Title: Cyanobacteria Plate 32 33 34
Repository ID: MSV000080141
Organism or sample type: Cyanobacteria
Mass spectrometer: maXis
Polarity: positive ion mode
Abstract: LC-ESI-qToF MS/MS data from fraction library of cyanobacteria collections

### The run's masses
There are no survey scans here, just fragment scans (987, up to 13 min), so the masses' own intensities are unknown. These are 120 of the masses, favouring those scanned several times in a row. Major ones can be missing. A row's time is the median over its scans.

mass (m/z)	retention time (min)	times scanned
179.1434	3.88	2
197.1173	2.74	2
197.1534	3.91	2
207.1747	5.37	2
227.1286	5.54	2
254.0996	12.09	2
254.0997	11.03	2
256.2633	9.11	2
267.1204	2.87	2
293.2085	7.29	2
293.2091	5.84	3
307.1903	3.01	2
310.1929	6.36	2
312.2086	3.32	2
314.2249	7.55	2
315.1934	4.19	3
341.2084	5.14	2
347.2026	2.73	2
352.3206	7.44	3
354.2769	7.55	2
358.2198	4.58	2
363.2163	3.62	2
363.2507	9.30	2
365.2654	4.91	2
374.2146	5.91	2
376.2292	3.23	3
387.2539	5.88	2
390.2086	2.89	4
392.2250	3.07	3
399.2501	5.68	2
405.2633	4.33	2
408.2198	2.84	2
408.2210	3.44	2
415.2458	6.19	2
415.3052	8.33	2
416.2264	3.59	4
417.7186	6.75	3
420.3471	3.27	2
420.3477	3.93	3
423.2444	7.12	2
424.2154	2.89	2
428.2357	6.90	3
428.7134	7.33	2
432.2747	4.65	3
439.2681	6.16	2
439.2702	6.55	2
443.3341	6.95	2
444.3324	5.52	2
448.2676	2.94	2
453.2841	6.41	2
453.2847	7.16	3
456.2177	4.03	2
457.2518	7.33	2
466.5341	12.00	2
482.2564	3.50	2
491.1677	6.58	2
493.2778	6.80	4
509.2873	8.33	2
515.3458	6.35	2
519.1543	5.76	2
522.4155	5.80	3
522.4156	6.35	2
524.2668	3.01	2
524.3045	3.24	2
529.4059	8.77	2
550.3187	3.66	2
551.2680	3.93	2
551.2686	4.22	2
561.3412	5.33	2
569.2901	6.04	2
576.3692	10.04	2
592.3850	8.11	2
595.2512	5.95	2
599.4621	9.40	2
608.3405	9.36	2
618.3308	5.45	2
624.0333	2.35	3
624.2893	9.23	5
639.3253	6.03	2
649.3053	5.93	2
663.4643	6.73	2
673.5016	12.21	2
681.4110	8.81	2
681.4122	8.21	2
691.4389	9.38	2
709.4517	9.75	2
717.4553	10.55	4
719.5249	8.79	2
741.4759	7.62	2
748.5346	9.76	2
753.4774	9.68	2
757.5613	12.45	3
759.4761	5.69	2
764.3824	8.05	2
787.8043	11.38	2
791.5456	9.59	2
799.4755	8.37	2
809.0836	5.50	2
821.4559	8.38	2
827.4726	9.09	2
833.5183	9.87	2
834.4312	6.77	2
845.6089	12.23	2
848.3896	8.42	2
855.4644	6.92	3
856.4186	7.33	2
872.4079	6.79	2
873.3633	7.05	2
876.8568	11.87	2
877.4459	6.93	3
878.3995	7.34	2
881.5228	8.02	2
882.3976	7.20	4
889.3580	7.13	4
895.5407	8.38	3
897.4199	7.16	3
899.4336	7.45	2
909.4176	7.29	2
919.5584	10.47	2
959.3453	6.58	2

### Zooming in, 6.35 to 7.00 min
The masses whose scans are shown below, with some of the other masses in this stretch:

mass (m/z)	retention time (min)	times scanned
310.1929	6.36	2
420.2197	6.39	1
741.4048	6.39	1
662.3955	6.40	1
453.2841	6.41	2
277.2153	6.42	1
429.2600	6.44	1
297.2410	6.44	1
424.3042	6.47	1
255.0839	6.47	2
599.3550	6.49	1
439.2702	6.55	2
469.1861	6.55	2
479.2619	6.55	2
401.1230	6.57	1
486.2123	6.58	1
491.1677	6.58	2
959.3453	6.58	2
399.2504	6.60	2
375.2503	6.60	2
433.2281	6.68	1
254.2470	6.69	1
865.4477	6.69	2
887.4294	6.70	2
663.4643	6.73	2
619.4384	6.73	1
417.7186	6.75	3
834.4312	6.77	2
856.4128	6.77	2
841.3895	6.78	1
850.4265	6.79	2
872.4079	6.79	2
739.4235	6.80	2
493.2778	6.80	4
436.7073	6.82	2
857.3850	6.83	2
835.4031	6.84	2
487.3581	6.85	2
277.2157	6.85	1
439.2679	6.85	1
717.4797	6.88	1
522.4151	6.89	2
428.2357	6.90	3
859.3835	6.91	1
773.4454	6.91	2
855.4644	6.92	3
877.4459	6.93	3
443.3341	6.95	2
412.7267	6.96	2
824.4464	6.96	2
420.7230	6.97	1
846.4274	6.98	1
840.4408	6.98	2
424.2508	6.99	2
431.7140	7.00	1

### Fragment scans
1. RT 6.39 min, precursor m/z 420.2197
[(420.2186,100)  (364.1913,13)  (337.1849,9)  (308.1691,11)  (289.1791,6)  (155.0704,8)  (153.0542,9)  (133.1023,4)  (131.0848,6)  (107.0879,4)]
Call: Small ions: 131.0848 C10H11+.

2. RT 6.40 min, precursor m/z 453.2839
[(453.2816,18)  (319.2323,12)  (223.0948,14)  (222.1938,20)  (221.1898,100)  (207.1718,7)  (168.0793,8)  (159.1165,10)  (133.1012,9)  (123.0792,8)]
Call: Ion formula probably C25H41O7+. A better scan would help confirm this. Estimated probability 0.76.
Fragment ions: 133.1012 C10H13+; 159.1165 C12H15+; 221.1898 C15H25O+; 223.0948 C12H15O4+; 453.2816 C25H41O7+ precursor

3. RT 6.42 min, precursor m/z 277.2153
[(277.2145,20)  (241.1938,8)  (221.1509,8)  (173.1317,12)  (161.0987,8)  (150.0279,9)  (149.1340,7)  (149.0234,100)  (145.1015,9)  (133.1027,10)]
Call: Ion formula probably C18H29O2+. A better scan would help confirm this. Some main peaks are unassigned, so the spectrum may be mixed.

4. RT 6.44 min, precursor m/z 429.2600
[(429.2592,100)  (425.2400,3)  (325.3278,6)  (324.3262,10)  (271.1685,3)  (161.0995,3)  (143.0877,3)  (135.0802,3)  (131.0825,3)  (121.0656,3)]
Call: Ion formula probably C24H38NaO5+. A better scan would help confirm this.

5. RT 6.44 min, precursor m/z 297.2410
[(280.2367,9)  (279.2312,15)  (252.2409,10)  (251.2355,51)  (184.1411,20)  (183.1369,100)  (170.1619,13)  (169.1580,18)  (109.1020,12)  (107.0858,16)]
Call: Ion C18H33O3+, likely [M+H]+ of C18H32O3; structure open. Estimated probability 0.87.
Fragment ions: 107.0858 C8H11+; 109.1020 C8H13+; 169.1580 C11H21O+; 183.1369 C11H19O2+; 251.2355 C17H31O+ (CH2O2 lost); 279.2312 C18H31O2+ (H2O lost)

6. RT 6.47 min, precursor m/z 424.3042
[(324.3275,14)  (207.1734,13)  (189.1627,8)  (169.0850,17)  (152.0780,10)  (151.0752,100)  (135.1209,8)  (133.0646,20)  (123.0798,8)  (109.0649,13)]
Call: Ion formula probably C24H42NO5+. A better scan would help confirm this. Estimated probability 0.82.
Fragment ions: 109.0649 C7H9O+; 123.0798 C8H11O+; 133.0646 C9H9O+; 151.0752 C9H11O2+; 169.0850 C9H13O3+; 189.1627 C14H21+; 207.1734 C14H23O+; 324.3275 C21H42NO+ (C3O4 lost)

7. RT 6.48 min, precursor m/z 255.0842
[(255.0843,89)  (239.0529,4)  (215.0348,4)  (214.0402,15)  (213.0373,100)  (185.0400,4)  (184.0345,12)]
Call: Likely 2-Isopropylthioxanthone, CC(C)c1ccc2sc3ccccc3c(=O)c2c1 (C16H14OS, [M+H]+). Estimated probability 0.80.
Ranked candidates for C16H14OS [M+H]+: 2-Isopropylthioxanthone, CC(C)c1ccc2sc3ccccc3c(=O)c2c1 0.80; not listed 0.20
Fragment ions: 184.0345 C12H8S+•; 213.0373 C13H9OS+ (C3H6 lost); 255.0843 C16H15OS+ precursor

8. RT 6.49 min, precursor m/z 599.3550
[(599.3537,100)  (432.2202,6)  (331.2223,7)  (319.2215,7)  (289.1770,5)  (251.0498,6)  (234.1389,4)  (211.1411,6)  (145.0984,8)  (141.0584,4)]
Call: The ion is C33H52NaO8+. This ion alone may not settle the call.

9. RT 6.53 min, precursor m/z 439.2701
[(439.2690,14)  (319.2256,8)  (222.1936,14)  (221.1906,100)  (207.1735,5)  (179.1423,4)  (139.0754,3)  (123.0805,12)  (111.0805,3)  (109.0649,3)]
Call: Ion formula probably C24H39O7+. Estimated probability 0.64.
Fragment ions: 123.0805 C8H11O+; 207.1735 C14H23O+; 221.1906 C15H25O+; 319.2256 C20H31O3+; 439.2690 C24H39O7+ precursor

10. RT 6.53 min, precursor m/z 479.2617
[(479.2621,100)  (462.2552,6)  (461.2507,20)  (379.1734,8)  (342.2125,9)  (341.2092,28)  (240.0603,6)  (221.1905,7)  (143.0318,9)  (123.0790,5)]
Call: Ion C24H40NaO8+, likely [M+Na]+ of C24H40O8; structure open. Estimated probability 0.87.
Fragment ions: 123.0790 C6H12NaO+; 143.0318 C4H8NaO4+; 221.1905 C15H25O+; 379.1734 C18H28NaO7+; 461.2507 C24H38NaO7+ (H2O lost); 479.2621 C24H40NaO8+ precursor

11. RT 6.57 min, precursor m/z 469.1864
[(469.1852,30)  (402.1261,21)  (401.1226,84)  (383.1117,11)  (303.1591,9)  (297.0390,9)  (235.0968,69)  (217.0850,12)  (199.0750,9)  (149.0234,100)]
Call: Ion formula probably C26H29O8+. Estimated probability 0.76.
Fragment ions: 149.0234 C8H5O3+; 199.0750 C13H11O2+; 217.0850 C13H13O3+; 235.0968 C13H15O4+; 297.0390 C16H9O6+; 303.1591 C18H23O4+; 383.1117 C21H19O7+ (C5H10O lost); 401.1226 C21H21O8+ (C5H8 lost); 469.1852 C26H29O8+ precursor

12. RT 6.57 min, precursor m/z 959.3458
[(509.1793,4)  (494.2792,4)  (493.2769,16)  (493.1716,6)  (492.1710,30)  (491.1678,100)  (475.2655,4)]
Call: Ion formula probably C52H56NaO16+. This ion alone may not settle the call. Estimated probability 0.74.

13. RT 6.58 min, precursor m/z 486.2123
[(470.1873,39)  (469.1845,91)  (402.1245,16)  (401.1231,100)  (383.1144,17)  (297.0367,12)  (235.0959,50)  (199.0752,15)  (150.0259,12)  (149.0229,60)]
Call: Ion C26H32NO8+, likely [M+NH4]+ of C26H28O8; structure open. Estimated probability 0.75.
Ranked candidates for C26H28O8 [M+NH4]+: CC1(C)COC(=O)c2cccc(c2)C(=O)OCC(C)(C)COC(=O)c2cccc(c2)C(=O)OC1 0.17; CC1(C)COC(=O)c2ccc(cc2)C(=O)OCC(C)(C)COC(=O)c2ccc(cc2)C(=O)OC1 0.16; O=C1OCCCCCOC(=O)c2ccc(cc2)C(=O)OCCCCCOC(=O)c2ccc1cc2 0.15; CC1(C)COC(=O)c2ccccc2C(=O)OCC(C)(C)COC(=O)c2ccccc2C(=O)OC1 0.04; not listed 0.48
Fragment ions: 149.0229 C8H5O3+; 199.0752 C13H11O2+; 235.0959 C13H15O4+; 401.1231 C21H21O8+ (C5H11N lost); 469.1845 C26H29O8+ (NH3 lost)

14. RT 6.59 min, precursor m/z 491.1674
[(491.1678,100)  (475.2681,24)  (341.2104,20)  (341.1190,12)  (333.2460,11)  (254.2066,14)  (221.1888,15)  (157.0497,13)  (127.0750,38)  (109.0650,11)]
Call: Elutes with scan 13, and together they fit one molecule, C26H28O8, as [M+NH4]+ there and [M+Na]+ here. That would make the ion C26H28NaO8+.

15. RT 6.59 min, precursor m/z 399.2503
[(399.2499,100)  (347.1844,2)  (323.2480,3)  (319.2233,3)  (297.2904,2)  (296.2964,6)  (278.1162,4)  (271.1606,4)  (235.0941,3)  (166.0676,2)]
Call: The ion is C23H36NaO4+. This ion alone may not settle the call.

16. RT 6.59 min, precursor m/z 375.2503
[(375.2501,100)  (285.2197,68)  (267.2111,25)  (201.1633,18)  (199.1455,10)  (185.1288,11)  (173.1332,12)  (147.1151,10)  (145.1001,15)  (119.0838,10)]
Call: Ion formula probably C21H36NaO4+. A better scan would help confirm this. Estimated probability 0.79.
Fragment ions: 145.1001 C11H13+; 173.1332 C13H17+; 201.1633 C15H21+; 267.2111 C20H27+; 375.2501 C21H36NaO4+ precursor

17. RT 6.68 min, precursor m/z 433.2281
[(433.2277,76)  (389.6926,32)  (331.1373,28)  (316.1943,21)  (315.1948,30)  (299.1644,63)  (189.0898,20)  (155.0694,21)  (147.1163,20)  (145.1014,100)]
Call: Small ions: 147.1163 C11H15+, 145.1014 C11H13+.

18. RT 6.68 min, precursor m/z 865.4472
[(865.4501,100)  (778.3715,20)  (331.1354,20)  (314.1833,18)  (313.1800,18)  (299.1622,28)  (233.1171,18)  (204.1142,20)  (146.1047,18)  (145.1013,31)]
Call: Small ions: 145.1013 C11H13+.

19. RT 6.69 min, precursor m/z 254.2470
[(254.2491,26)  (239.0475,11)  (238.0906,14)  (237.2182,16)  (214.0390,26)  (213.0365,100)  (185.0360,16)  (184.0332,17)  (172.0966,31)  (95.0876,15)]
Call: The ion is C16H32NO+. A better scan would help confirm this. Some main peaks are unassigned, so the spectrum may be mixed.

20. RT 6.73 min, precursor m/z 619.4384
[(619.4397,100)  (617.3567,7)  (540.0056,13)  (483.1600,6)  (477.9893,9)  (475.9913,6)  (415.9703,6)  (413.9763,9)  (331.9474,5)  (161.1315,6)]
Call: The ion is C31H64NaO10+. This ion alone may not settle the call.

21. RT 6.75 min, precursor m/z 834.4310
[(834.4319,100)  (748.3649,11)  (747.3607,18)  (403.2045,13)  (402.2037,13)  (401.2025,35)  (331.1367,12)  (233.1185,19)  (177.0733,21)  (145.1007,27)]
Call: Small ions: 145.1007 C11H13+.

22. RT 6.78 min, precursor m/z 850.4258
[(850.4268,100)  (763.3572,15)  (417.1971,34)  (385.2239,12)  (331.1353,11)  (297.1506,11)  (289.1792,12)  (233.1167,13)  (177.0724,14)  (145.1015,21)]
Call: Small ions: 145.1015 C11H13+.

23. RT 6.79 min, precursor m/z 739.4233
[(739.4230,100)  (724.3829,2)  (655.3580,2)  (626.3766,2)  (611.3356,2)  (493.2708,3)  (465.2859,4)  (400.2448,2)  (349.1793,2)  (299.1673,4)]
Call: Ion C37H64NaO13+, likely [M+Na]+ of C37H64O13; structure open. This ion alone may not settle the call. Estimated probability 0.74.
Fragment ions: 465.2859 C26H41O7+; 611.3356 C30H52NaO11+; 739.4230 C37H64NaO13+ precursor

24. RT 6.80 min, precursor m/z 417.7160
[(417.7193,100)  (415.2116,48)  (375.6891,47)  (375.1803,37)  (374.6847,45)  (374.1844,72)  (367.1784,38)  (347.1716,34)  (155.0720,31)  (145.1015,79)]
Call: Small ions: 145.1015 C11H13+.

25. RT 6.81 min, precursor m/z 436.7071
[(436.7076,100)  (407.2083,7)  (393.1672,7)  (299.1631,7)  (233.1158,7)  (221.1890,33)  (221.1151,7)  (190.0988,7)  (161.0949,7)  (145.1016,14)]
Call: Small ions: 145.1016 C11H13+.

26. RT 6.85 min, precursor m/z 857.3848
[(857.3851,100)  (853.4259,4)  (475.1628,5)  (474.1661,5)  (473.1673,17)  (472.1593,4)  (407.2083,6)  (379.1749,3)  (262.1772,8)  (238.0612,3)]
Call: No annotation.

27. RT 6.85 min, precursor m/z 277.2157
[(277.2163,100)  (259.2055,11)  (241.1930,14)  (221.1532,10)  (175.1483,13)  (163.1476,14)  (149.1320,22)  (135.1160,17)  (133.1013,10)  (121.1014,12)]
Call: The ion is C18H29O2+. Estimated probability 1.00.
Fragment ions: 121.1014 C9H13+; 133.1013 C10H13+; 135.1160 C10H15+; 149.1320 C11H17+; 163.1476 C12H19+; 175.1483 C13H19+; 221.1532 C14H21O2+ (C4H8 lost); 259.2055 C18H27O+ (H2O lost); 277.2163 C18H29O2+ precursor

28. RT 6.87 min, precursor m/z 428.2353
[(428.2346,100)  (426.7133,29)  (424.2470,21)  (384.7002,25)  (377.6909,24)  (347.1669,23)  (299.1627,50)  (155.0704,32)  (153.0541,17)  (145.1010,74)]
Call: Small ions: 145.1010 C11H13+.

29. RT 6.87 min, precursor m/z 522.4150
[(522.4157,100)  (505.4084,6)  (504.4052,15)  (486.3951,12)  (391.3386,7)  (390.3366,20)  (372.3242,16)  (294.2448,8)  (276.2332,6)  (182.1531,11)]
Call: Ion C31H56NO5+, likely [M+H]+ of C31H55NO5; structure open. Estimated probability 0.88.
Fragment ions: 182.1531 C11H20NO+; 276.2332 C18H30NO+; 372.3242 C25H42NO+; 390.3366 C25H44NO2+; 486.3951 C31H52NO3+ (2 H2O lost); 504.4052 C31H54NO4+ (H2O lost); 522.4157 C31H56NO5+ precursor

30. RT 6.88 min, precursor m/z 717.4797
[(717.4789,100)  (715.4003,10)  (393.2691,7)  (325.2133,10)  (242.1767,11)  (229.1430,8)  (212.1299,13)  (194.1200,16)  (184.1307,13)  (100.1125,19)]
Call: Ion C39H65N4O8+, likely [M+H]+ of C39H64N4O8; structure open. Estimated probability 0.75.
Ranked candidates for C39H64N4O8 [M+H]+: Veraguamide E, C#CCCCC1OC(=O)C(C(C)C)N(C)C(=O)C2CCCN2C(=O)C(C(C)CC)OC(=O)C(C(C)CC)N(C)C(=O)C(C(C)CC)NC(=O)C1C 0.38; C#CCCCC1OC(=O)C(C(C)CC)N(C)C(=O)C2CCCN2C(=O)C(C(C)CC)OC(=O)C(C(C)CC)N(C)C(=O)C(C(C)C)NC(=O)C1C 0.12; not listed 0.50
Fragment ions: 100.1125 C6H14N+; 212.1299 C14H16N2+•; 229.1430 C12H21O4+; 242.1767 C16H22N2+•; 325.2133 C17H29N2O4+; 393.2691 C17H37N4O6+; 717.4789 C39H65N4O8+ precursor

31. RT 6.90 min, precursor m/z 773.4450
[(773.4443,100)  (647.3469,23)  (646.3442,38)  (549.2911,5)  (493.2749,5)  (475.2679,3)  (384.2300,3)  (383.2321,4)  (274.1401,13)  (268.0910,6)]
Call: Ion C42H62N4NaO8+, likely [M+Na]+ of C42H62N4O8; structure open. Estimated probability 0.91.
Ranked candidates for C42H62N4O8 [M+Na]+: C#CCCCC1OC(=O)C(C(C)CC)N(C)C(=O)C2CCCN2C(=O)C(Cc2ccccc2)OC(=O)C(C(C)CC)N(C)C(=O)C(C(C)C)NC(=O)C1C (in silico) 0.22; not listed 0.78

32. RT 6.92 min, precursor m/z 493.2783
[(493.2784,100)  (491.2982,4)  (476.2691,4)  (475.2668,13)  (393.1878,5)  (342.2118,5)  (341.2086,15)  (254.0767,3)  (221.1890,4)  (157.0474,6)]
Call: Ion C25H42NaO8+, likely [M+Na]+ of C25H42O8; structure open. Estimated probability 0.82.
Ranked candidates for C25H42O8 [M+Na]+: CCCCCC(O)C=CC1C(=O)CC(O)C1CCCCCCC(=O)OC(CO)COC(C)=O 0.16; CCCCCC(O)C=CC1C(=O)CC(O)C1CCCCCCC(=O)OCC(CO)OC(C)=O 0.13; CCCCCC(O)C=CC1C(=O)CC(O)C1CCCCCCC(=O)OCC(O)COC(C)=O 0.10; not listed 0.61
Fragment ions: 157.0474 C5H10NaO4+; 393.1878 C19H30NaO7+; 475.2668 C25H40NaO7+ (H2O lost); 493.2784 C25H42NaO8+ precursor

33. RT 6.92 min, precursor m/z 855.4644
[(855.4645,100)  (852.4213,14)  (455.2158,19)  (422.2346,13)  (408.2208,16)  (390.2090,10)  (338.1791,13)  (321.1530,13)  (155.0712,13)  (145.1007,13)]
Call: Small ions: 155.0712 C8H11O3+, 145.1007 C11H13+.

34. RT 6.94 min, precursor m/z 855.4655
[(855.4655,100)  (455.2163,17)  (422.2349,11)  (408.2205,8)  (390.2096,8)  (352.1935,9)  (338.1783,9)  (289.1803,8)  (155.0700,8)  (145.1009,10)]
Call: Small ions: 145.1009 C11H13+.

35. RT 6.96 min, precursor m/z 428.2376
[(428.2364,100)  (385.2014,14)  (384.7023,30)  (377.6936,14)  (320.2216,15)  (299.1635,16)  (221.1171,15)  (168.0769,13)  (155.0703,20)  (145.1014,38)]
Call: Small ions: 145.1014 C11H13+.

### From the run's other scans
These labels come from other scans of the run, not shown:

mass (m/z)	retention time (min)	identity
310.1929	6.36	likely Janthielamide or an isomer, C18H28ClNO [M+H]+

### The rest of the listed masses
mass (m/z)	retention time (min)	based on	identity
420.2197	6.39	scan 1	unknown
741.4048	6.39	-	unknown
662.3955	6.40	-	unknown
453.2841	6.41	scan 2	tentatively C25H41O7+
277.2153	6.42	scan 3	tentatively C18H29O2+ (the spectrum may be mixed)
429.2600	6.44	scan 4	tentatively C24H38NaO5+
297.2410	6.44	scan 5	probably C18H32O3 [M+H]+
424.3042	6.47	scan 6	tentatively C24H42NO5+
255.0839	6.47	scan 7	likely 2-Isopropylthioxanthone, C16H14OS [M+H]+, usually a lab contaminant
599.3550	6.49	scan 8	probably C33H52NaO8+
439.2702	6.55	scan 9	tentatively C24H39O7+
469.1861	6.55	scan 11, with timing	probably [M+H]+ of the molecule that gives 486.2123 (C26H28O8)
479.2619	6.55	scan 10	probably C24H40O8 [M+Na]+
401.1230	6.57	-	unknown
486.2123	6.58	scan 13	probably C26H28O8 [M+NH4]+
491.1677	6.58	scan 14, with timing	probably [M+Na]+ of the molecule that gives 486.2123 (C26H28O8)
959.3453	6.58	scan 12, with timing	probably [2M+Na]+ of the molecule that gives 486.2123 (C26H28O8)
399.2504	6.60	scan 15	probably C23H36NaO4+
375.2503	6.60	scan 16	tentatively C21H36NaO4+
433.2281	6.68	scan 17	unknown
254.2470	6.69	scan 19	probably C16H32NO+ (the spectrum may be mixed)
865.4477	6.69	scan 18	unknown
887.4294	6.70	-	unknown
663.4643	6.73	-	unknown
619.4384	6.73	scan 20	probably C31H64NaO10+
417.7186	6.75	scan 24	unknown
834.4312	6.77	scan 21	unknown
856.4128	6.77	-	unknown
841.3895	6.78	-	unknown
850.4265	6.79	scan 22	unknown
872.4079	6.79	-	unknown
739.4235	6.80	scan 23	probably C37H64O13 [M+Na]+
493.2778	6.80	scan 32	probably C25H42O8 [M+Na]+
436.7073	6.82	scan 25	unknown
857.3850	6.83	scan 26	unknown
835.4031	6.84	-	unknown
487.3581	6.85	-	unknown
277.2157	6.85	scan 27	C18H29O2+
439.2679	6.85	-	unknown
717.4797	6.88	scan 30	probably C39H64N4O8 [M+H]+
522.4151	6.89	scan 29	probably C31H55NO5 [M+H]+
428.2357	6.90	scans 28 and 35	unknown
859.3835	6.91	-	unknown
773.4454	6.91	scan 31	probably C42H62N4O8 [M+Na]+
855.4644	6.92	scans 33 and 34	unknown
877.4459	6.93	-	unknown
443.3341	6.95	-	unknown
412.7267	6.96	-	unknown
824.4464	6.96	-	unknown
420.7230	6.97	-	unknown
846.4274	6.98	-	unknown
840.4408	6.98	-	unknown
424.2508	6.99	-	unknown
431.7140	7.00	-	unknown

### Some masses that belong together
- At 6.58 min, 4 masses probably come from one molecule, C26H28O8: 486.2123 [M+NH4]+, 469.1861 [M+H]+, 491.1677 [M+Na]+ and 959.3453 [2M+Na]+.